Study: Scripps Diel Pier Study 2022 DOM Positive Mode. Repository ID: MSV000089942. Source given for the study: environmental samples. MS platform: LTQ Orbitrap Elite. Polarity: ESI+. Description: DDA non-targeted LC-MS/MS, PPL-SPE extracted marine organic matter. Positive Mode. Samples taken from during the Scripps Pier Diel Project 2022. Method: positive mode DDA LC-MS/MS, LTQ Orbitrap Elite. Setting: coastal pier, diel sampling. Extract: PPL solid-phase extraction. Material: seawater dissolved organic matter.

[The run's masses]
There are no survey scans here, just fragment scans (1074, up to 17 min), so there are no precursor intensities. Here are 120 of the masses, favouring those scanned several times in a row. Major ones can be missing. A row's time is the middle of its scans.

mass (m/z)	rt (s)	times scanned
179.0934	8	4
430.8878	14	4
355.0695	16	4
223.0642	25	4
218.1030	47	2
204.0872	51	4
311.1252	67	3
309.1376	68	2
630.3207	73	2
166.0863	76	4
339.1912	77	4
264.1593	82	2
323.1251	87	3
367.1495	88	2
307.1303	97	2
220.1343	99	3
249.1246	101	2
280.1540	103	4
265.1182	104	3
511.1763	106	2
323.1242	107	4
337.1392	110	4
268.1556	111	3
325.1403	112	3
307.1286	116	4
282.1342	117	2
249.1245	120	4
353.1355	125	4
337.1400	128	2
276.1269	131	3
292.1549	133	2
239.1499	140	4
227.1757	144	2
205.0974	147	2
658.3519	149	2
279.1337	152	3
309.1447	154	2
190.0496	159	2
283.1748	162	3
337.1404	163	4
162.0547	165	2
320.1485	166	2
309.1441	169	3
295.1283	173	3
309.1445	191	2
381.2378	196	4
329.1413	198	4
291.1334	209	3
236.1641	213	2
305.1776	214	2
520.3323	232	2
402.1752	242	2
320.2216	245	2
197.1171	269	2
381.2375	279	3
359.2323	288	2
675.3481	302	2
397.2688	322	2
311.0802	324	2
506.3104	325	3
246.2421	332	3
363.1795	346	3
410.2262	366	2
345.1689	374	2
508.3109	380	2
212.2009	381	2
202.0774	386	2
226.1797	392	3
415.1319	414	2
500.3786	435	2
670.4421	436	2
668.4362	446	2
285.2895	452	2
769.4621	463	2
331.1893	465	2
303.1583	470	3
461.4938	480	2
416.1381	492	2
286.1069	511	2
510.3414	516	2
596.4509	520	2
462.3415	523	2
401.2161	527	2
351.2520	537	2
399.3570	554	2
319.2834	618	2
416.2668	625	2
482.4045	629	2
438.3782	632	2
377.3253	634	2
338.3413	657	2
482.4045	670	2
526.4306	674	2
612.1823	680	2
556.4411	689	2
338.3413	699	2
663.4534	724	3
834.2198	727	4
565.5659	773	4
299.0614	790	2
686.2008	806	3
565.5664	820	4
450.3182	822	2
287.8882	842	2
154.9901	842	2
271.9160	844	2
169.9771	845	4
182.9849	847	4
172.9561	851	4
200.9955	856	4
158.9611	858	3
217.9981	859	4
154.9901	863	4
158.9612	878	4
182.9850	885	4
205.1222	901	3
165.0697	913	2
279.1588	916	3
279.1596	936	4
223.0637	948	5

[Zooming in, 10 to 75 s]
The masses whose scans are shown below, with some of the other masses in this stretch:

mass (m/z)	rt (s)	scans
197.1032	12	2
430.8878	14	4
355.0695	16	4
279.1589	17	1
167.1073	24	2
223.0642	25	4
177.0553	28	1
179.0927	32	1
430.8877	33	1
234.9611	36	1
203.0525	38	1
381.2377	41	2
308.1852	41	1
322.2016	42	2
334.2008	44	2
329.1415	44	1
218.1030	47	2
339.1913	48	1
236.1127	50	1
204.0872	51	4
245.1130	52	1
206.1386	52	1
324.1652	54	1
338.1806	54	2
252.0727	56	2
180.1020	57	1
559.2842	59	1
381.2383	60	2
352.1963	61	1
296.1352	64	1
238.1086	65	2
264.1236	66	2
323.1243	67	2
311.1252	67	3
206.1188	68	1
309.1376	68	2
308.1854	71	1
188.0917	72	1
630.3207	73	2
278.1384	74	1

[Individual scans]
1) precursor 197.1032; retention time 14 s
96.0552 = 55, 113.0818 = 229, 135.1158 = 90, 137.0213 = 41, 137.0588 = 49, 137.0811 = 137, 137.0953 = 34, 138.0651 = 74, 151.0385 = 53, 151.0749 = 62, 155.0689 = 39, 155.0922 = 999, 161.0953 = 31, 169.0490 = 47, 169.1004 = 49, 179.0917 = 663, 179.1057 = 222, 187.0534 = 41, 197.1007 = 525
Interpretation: Tentative formulas, best first: C8H13N4O2+ 0.87. If right, neutral C8H12N4O2, [M+H]+. If C8H13N4O2+: assigned product ions: 179.0917 C8H11N4O+, 155.0922 C6H11N4O+, 138.0651 C6H8N3O+, 137.0811 C6H9N4+, 113.0818 C4H9N4+, 96.0552 C4H6N3+. Mass differences fit H2O to 179.0917, C2H2O to 155.0922, C2H4O2 to 137.0811.

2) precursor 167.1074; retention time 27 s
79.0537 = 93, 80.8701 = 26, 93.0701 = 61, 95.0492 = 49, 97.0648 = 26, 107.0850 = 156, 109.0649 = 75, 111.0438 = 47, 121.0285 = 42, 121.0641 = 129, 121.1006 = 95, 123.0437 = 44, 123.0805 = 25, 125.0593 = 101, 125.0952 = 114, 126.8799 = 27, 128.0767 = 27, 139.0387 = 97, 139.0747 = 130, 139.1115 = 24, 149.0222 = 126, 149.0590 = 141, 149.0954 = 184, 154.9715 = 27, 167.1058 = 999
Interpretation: C10H15O2+; most likely C10H14O2 as [M+H]+. No structure assigned. Confidence 0.82.
Fragment ions: 79.0537: C6H7+ loss of C4H8O2 | 93.0701: C7H9+ loss of C3H6O2 | 95.0492: C6H7O+ loss of C4H8O | 97.0648: C6H9O+ loss of C4H6O | 107.0850: C8H11+ loss of C2H4O2 | 109.0649: C7H9O+ loss of C3H6O | 111.0438: C6H7O2+ loss of C4H8 | 121.0641: C8H9O+ loss of C2H6O | 121.1006: C9H13+ loss of CH2O2 | 123.0437: C7H7O2+ loss of C3H8 | 123.0805: C8H11O+ loss of C2H4O | 125.0593: C7H9O2+ loss of C3H6 | 125.0952: C8H13O+ loss of C2H2O | 139.0747: C8H11O2+ loss of C2H4 | 139.1115: C9H15O+ loss of CO | 149.0954: C10H13O+ loss of H2O | 167.1058: precursor

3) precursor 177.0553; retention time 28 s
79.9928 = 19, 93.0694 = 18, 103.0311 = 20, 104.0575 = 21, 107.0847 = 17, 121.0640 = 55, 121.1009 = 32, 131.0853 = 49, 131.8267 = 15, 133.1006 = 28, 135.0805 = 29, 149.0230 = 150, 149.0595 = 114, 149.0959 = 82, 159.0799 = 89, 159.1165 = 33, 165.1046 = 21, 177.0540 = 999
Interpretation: Tentatively Monoethyl phthalate, CCOC(=O)c1ccccc1C(=O)O or a related isomer (C10H10O4, [M+H-H2O]+).

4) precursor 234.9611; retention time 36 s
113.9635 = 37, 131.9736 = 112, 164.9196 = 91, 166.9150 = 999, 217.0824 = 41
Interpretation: Likely inorganic or metal-containing ion. Confidence 0.80.

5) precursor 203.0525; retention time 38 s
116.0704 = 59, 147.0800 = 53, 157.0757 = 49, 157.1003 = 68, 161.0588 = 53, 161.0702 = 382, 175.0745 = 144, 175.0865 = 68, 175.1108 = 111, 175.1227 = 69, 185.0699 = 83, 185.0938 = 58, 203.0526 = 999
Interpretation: By mass alone: 157.0757 C10H9N2+.

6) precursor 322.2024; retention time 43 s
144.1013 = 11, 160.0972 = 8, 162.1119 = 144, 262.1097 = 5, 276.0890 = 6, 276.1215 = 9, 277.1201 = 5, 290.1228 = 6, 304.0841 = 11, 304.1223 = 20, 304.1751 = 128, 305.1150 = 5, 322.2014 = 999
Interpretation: By mass alone: 162.1119 C7H16NO3+, 144.1013 C7H14NO2+.

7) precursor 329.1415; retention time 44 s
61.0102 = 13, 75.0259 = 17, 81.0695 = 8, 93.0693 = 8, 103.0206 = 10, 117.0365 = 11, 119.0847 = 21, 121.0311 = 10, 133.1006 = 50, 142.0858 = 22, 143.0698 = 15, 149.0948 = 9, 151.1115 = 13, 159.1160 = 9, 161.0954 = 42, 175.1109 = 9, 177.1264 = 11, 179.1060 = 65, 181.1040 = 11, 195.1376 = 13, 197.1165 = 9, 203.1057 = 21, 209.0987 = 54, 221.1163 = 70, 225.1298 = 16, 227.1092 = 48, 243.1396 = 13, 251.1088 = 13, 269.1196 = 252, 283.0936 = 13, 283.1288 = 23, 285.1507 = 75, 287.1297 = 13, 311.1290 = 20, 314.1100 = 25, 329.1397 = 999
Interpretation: Tentative formulas, best first: C16H25O5S+ 0.86. If C16H25O5S+: peaks explained: 311.1290 C16H23O4S+, 287.1297 C14H23O4S+, 285.1507 C15H25O3S+, 269.1196 C14H21O3S+, 251.1088 C14H19O2S+, 243.1396 C13H23O2S+, 227.1092 C12H19O2S+, 225.1298 C13H21OS+, 221.1163 C13H17O3+, 209.0987 C12H17OS+, 203.1057 C13H15O2+, 195.1376 C12H19O2+, 181.1040 C11H17S+, 179.1060 C11H15O2+, 177.1264 C12H17O+, 161.0954 C11H13O+, 151.1115 C10H15O+, 143.0698 C7H11O3+, 133.1006 C10H13+, 119.0847 C9H11+, 117.0365 C5H9OS+, 103.0206 C4H7OS+, 75.0259 C3H7S+, 61.0102 C2H5S+. Mass differences fit CO2 to 285.1507, C2H4O2 to 269.1196.

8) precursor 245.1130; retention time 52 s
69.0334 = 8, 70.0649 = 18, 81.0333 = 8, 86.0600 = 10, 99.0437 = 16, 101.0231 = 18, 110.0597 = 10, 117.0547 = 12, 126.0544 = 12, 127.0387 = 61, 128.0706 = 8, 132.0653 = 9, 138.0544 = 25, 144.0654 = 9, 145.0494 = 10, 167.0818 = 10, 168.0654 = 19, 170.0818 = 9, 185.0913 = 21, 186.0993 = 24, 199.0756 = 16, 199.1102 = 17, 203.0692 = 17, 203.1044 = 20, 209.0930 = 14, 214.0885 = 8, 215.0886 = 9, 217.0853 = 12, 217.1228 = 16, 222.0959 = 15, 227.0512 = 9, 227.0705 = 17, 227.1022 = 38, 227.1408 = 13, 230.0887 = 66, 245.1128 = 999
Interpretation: Tentative composition C10H17N2O5+. Confidence 0.83.
Fragment ions: 69.0334: C4H5O+ | 70.0649: C4H8N+ | 81.0333: C5H5O+ | 86.0600: C4H8NO+ | 99.0437: C5H7O2+ | 101.0231: C4H5O3+ | 110.0597: C6H8NO+ | 117.0547: C5H9O3+ | 126.0544: C6H8NO2+ | 127.0387: C6H7O3+ | 128.0706: C6H10NO2+ | 132.0653: C5H10NO3+ | 138.0544: C7H8NO2+ | 144.0654: C6H10NO3+ | 145.0494: C6H9O4+ | 168.0654: C8H10NO3+ loss of C2H7NO2 | 185.0913: C8H13N2O3+ loss of C2H4O2 | 227.1022: C10H15N2O4+ loss of H2O | 230.0887: C9H14N2O5+• | 245.1128: precursor
Structure candidates for C10H16N2O5 [M+H]+, most likely first: Palythine, COC1=C(N)CC(O)(CO)CC1=NCC(=O)O (0.42) | CC(=O)NC1=COC(C)C(O)(NC(C)=O)C1O (0.16) | not listed (0.42)

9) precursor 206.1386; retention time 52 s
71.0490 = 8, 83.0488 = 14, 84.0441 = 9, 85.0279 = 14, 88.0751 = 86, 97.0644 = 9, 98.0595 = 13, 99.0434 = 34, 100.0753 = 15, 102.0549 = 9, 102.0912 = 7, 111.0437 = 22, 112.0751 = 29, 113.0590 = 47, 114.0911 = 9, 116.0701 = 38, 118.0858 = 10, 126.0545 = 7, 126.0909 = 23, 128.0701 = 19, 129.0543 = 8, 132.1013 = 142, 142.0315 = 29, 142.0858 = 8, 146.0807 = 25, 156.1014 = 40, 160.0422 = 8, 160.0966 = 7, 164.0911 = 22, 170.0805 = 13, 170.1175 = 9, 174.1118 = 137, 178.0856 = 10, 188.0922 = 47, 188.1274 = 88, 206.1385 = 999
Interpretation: Tentatively 4-(dimethylamino)-2-methoxy-6-methyloxane-3,5-diol, COC1OC(C)C(O)C(N(C)C)C1O or a related isomer (C9H19NO4, [M+H]+). Confidence 0.50.
Fragment ions: 71.0490: C4H7O+ | 83.0488: C5H7O+ | 84.0441: C4H6NO+ | 85.0279: C4H5O2+ | 88.0751: C4H10NO+ | 97.0644: C6H9O+ | 98.0595: C5H8NO+ | 99.0434: C5H7O2+ | 100.0753: C5H10NO+ | 102.0549: C4H8NO2+ | 102.0912: C5H12NO+ | 111.0437: C6H7O2+ | 112.0751: C6H10NO+ | 113.0590: C6H9O2+ | 114.0911: C6H12NO+ loss of C3H8O3 | 116.0701: C5H10NO2+ loss of C4H10O2 | 118.0858: C5H12NO2+ loss of C4H8O2 | 126.0545: C6H8NO2+ | 126.0909: C7H12NO+ | 128.0701: C6H10NO2+ | 129.0543: C6H9O3+ | 132.1013: C6H14NO2+ loss of C3H6O2 | 142.0858: C7H12NO2+ | 146.0807: C6H12NO3+ loss of C3H8O | 156.1014: C8H14NO2+ | 160.0966: C7H14NO3+ loss of C2H6O | 164.0911: C6H14NO4+ loss of C3H6 | 170.1175: C9H16NO2+ loss of 2 H2O | 174.1118: C8H16NO3+ loss of CH4O | 188.1274: C9H18NO3+ loss of H2O | 206.1385: precursor
Structure candidates for C9H19NO4 [M+H]+, most likely first: 4-(dimethylamino)-2-methoxy-6-methyloxane-3,5-diol, COC1OC(C)C(O)C(N(C)C)C1O (0.26) | not listed (0.74)

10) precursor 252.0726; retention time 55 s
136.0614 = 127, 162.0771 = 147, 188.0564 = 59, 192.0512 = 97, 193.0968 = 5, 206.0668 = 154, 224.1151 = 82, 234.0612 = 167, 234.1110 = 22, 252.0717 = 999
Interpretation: [M+H]+ of C9H9N5O4; best candidate, uncertain: 2-(9H-purin-6-ylamino)butanedioic acid, O=C(O)CC(Nc1ncnc2[nH]cnc12)C(=O)O. Confidence 0.68.
Fragment ions: 136.0614: C5H6N5+ | 162.0771: C7H8N5+ loss of C2H2O4 | 188.0564: C8H6N5O+ loss of CH2O2 + H2O | 192.0512: C7H6N5O2+ loss of C2H4O2 | 206.0668: C8H8N5O2+ loss of CH2O2 | 234.0612: C9H8N5O3+ loss of H2O | 252.0717: precursor
Structure candidates for C9H9N5O4 [M+H]+, most likely first: 2-(9H-purin-6-ylamino)butanedioic acid, O=C(O)CC(Nc1ncnc2[nH]cnc12)C(=O)O (0.68) | not listed (0.32)

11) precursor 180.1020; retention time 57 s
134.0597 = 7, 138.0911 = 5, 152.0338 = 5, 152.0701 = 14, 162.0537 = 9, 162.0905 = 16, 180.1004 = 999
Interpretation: C10H14NO2+; most likely C10H13NO2 as [M+H]+. No structure assigned. Confidence 0.72.
Fragment ions: 134.0597: C8H8NO+ loss of C2H6O | 138.0911: C8H12NO+ loss of C2H2O | 152.0701: C8H10NO2+ loss of C2H4 | 162.0905: C10H12NO+ loss of H2O | 180.1004: precursor

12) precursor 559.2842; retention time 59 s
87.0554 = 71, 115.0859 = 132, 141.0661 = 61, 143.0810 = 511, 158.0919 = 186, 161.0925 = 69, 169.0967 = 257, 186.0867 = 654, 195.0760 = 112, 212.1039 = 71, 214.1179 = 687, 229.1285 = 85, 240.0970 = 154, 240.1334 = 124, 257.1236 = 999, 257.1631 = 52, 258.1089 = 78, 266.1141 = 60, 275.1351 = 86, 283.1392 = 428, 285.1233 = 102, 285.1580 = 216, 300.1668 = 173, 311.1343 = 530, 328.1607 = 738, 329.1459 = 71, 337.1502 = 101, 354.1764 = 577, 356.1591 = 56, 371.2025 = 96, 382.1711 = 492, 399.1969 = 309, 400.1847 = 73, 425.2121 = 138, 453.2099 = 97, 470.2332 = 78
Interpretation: By mass alone: 143.0810 C6H11N2O2+, 115.0859 C5H11N2O+, 87.0554 C3H7N2O+.

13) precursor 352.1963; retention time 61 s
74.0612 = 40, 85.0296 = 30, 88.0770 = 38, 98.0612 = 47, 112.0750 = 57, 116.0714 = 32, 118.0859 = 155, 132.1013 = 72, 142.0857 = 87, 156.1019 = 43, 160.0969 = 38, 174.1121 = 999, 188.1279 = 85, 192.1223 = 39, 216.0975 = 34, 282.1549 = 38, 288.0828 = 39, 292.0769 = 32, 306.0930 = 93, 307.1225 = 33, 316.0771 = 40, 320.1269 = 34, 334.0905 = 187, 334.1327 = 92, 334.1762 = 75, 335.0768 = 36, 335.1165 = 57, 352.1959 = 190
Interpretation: Tentative formulas, best first: C15H30NO8+ 0.43. By mass alone: 174.1121 C8H16NO3+, 142.0857 C7H12NO2+, 132.1013 C6H14NO2+, 118.0859 C5H12NO2+.

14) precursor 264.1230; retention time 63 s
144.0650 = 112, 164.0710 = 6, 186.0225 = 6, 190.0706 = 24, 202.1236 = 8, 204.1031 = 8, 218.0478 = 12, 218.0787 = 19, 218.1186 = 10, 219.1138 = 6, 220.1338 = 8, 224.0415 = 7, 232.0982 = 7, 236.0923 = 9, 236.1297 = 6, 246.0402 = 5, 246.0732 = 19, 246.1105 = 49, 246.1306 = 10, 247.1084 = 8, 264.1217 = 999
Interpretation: C14H18NO4+; most likely C14H17NO4 as [M+H]+. No structure assigned. A better scan would help confirm this. Confidence 0.73.
Fragment ions: 144.0650: C6H10NO3+ | 246.1105: C14H16NO3+ loss of H2O | 264.1217: precursor
Structure candidates for C14H17NO4 [M+H]+, most likely first: 2-morpholin-4-yl-4-oxo-4-phenylbutanoic acid, O=C(CC(C(=O)O)N1CCOCC1)c1ccccc1 (0.28) | not listed (0.72)

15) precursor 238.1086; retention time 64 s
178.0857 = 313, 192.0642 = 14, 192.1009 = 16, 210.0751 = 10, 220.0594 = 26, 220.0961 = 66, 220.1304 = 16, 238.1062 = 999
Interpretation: C12H16NO4+; most likely C12H15NO4 as [M+H]+. No structure assigned. Confidence 0.85.
Fragment ions: 178.0857: C10H12NO2+ loss of C2H4O2 | 192.0642: C10H10NO3+ loss of C2H6O | 192.1009: C11H14NO2+ loss of CH2O2 | 220.0961: C12H14NO3+ loss of H2O | 238.1062: precursor

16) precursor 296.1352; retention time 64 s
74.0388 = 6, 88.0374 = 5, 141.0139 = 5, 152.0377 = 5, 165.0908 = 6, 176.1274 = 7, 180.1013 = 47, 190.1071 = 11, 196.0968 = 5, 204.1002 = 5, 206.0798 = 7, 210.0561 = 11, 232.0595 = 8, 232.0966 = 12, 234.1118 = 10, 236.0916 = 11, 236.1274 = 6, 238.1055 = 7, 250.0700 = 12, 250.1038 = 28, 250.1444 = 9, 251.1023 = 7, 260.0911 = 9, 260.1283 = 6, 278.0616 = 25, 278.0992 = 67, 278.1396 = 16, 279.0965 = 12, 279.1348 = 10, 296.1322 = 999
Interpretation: By mass alone: 165.0908 C10H13O2+.

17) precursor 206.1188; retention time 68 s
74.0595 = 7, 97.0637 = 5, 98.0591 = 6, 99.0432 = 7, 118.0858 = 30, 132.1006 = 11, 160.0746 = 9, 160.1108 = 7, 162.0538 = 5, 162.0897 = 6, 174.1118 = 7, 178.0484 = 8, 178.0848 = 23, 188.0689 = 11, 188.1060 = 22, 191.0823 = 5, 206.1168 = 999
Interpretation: By mass alone: 118.0858 C5H12NO2+, 74.0595 C3H8NO+.

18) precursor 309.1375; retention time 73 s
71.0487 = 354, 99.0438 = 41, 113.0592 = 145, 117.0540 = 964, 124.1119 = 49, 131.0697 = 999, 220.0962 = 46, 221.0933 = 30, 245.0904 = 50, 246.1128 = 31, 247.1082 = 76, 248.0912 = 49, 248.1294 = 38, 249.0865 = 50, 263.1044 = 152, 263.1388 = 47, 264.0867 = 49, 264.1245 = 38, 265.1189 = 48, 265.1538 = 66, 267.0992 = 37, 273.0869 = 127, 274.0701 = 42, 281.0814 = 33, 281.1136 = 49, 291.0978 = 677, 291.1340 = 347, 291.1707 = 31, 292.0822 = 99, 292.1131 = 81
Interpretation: By mass alone: 131.0697 C6H11O3+, 117.0540 C5H9O3+, 113.0592 C6H9O2+, 71.0487 C4H7O+.

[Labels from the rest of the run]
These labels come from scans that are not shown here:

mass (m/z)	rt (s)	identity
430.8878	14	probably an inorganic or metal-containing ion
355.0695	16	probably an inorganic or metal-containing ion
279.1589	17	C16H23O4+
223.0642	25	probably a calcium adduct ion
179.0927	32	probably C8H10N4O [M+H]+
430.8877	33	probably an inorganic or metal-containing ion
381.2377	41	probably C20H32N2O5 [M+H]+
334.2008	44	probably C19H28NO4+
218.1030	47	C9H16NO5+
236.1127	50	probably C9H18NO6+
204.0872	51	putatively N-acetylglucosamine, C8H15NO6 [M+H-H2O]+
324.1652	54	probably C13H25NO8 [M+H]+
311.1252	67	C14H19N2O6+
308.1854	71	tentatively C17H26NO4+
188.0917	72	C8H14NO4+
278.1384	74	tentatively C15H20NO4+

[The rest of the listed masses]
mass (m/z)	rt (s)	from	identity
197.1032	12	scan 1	no label
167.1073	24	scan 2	probably C10H14O2 [M+H]+
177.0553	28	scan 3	tentatively Monoethyl phthalate or an isomer, C10H10O4 [M+H-H2O]+, usually a lab contaminant
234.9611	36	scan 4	probably an inorganic or metal-containing ion
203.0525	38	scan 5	no label
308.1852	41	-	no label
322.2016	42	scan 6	no label
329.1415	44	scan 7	no label
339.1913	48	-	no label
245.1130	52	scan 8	tentatively C10H17N2O5+
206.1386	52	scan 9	tentatively 4-(dimethylamino)-2-methoxy-6-methyloxane-3,5-diol or an isomer, C9H19NO4 [M+H]+
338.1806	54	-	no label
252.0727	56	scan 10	tentatively 2-(9H-purin-6-ylamino)butanedioic acid, C9H9N5O4 [M+H]+
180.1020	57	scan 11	probably C10H13NO2 [M+H]+
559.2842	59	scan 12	no label
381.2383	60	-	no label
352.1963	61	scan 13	no label
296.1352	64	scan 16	no label
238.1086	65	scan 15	probably C12H15NO4 [M+H]+
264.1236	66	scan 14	probably C14H17NO4 [M+H]+
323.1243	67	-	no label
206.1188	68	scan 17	no label
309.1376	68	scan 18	no label
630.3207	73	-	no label